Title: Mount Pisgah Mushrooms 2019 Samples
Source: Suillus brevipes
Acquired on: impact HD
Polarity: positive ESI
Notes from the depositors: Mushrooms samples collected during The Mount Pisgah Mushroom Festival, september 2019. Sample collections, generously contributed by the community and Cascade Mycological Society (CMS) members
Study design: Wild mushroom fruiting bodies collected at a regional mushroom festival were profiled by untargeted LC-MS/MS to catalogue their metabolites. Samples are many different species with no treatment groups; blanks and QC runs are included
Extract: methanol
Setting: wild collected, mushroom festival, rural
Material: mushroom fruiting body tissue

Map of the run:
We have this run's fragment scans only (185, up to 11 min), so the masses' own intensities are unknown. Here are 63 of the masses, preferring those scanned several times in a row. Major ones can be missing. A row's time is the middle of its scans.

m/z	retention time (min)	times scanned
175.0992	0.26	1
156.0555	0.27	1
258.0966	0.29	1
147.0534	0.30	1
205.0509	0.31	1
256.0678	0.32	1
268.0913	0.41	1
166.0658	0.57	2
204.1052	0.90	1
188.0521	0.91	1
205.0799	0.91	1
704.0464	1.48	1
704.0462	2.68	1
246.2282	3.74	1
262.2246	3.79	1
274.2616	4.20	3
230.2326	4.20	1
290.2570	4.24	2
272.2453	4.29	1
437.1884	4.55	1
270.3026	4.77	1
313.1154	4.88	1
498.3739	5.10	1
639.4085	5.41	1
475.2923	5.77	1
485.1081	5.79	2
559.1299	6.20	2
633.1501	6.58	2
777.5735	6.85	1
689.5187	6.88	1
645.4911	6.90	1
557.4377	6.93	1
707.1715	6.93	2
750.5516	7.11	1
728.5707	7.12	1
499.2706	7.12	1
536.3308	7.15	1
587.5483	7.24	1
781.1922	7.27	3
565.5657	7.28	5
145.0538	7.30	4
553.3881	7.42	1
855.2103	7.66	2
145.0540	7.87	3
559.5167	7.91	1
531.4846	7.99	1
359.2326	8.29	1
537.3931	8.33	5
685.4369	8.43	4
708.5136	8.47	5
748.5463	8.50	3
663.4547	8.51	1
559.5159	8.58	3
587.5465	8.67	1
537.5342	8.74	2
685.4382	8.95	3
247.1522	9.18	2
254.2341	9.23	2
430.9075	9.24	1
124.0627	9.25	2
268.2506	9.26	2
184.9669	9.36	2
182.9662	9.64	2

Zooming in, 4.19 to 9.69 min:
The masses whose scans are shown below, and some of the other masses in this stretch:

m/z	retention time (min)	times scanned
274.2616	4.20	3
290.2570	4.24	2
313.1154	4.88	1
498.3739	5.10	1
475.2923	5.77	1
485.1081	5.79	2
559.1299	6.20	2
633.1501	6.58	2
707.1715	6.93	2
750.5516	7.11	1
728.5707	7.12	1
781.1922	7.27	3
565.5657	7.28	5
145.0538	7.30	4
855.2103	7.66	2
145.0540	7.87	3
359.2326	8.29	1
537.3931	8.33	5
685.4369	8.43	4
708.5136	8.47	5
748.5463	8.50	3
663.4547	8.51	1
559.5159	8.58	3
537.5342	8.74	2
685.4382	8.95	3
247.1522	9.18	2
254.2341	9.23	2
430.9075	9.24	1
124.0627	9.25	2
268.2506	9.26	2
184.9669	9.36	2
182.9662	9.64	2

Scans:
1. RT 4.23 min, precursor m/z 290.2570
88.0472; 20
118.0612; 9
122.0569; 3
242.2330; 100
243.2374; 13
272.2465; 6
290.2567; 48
Unassigned.

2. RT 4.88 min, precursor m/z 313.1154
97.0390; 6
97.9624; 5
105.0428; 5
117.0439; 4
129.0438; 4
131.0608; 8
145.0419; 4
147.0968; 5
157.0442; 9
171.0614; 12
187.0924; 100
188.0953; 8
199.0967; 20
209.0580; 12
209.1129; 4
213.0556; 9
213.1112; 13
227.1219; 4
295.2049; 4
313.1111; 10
Small ions: 131.0608 C8H7N2+, 97.0390 C4H5N2O+.

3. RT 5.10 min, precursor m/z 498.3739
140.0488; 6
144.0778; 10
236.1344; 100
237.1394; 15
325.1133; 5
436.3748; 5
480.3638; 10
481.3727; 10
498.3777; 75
Tentative formulas, best first: C27H52N3O3S+, score 0.11. Losses from the precursor: H2O to 480.3638.

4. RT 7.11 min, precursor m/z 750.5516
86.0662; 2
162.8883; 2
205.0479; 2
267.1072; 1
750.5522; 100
Best ion formula, uncertain: C41H77NNaO9+. This scan alone may not settle the call.

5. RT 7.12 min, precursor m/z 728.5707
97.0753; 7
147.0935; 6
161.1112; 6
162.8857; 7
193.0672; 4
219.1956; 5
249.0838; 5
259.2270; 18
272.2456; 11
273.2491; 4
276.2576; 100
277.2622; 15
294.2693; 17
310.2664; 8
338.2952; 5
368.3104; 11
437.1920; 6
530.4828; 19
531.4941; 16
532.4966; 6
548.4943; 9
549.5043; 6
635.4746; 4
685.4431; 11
Best ion formula, uncertain: C41H78NO9+. This scan alone may not settle the call. Some main peaks are unassigned, so the spectrum may be mixed.

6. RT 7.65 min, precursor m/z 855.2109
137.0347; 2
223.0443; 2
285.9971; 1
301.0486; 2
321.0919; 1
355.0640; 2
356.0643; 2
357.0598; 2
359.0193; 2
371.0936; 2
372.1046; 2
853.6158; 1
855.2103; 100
Best ion formula, uncertain: C42H40NaO18+. This scan alone may not settle the call. (p = 0.83).
Fragment ions: 223.0443 = C7H11O8+; 285.9971 = C10H6O10+•; 321.0919 = C23H13O2+; 356.0643 = C20H13NaO5+•; 371.0936 = C14H20NaO10+; 855.2103 = precursor

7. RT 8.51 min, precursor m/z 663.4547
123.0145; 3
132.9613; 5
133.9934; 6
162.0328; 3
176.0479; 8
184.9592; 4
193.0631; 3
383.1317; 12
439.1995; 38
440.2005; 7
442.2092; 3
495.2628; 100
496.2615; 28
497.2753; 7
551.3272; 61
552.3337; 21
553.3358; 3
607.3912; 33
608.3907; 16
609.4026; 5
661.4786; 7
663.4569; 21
Best ion formula, uncertain: C42H64O4P+. This ion alone may not settle the call.

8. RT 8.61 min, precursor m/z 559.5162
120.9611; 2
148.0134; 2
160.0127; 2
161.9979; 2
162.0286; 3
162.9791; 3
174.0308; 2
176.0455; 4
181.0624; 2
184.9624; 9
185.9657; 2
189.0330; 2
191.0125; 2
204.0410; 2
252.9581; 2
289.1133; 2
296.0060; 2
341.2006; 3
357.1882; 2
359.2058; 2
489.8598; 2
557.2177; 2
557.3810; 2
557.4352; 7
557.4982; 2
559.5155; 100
Likely inorganic or metal-containing ion. This scan alone may not settle the call. (p = 0.78)

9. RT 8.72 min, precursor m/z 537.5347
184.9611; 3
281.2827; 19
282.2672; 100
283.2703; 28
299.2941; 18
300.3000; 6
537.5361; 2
Tentative formulas, best first: C34H69N2O2+, score 0.35.

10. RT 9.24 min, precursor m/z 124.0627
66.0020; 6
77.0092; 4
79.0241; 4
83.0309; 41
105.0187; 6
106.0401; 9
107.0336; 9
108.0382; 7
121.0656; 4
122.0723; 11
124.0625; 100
Unknown.

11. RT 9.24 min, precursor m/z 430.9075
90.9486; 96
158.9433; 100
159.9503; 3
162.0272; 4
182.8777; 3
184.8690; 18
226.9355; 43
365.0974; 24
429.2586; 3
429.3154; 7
Likely inorganic or metal-containing ion. (p = 0.80)

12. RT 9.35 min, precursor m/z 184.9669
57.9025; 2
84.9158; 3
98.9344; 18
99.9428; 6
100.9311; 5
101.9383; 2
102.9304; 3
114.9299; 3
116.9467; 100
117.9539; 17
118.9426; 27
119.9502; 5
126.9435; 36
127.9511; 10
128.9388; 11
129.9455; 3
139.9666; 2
Likely inorganic or metal-containing ion. (p = 0.80)

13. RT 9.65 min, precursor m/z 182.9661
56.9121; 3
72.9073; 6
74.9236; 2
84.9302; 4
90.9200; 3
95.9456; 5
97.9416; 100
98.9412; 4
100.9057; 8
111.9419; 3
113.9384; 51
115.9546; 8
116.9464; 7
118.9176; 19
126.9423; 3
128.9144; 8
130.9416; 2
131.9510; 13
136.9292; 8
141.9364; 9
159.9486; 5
Likely inorganic or metal-containing ion. (p = 0.80)

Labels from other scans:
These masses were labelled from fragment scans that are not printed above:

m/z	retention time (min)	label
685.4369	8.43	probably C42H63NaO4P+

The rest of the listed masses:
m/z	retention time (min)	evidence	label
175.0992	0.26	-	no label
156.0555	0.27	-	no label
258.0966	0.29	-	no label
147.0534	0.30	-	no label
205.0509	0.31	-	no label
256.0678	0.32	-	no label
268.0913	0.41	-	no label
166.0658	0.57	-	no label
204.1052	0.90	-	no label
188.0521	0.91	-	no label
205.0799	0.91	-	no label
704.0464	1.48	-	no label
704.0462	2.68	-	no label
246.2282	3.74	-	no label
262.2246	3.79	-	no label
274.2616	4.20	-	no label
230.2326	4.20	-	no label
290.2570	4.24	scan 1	no label
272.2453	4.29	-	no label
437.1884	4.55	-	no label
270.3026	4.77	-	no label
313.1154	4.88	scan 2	no label
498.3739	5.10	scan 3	no label
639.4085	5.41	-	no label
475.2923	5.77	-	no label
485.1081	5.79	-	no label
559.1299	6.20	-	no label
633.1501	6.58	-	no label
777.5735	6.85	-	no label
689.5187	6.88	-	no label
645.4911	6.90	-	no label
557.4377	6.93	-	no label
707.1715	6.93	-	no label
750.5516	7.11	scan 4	tentatively C41H77NNaO9+
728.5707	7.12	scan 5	tentatively C41H78NO9+ (the spectrum may be mixed)
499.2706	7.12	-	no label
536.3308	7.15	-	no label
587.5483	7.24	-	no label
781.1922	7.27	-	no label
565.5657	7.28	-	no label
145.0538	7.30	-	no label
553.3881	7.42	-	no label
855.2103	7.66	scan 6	tentatively C42H40NaO18+
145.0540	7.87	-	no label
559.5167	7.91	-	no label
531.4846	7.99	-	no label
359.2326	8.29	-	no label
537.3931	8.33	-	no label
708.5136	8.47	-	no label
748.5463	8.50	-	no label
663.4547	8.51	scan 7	tentatively C42H64O4P+
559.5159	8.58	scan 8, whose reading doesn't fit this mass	no label
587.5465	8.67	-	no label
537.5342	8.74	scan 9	no label
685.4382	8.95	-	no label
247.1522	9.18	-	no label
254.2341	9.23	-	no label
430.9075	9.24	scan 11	probably an inorganic or metal-containing ion
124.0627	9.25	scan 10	no label
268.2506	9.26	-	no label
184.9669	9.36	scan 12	probably an inorganic or metal-containing ion
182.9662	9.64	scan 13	probably an inorganic or metal-containing ion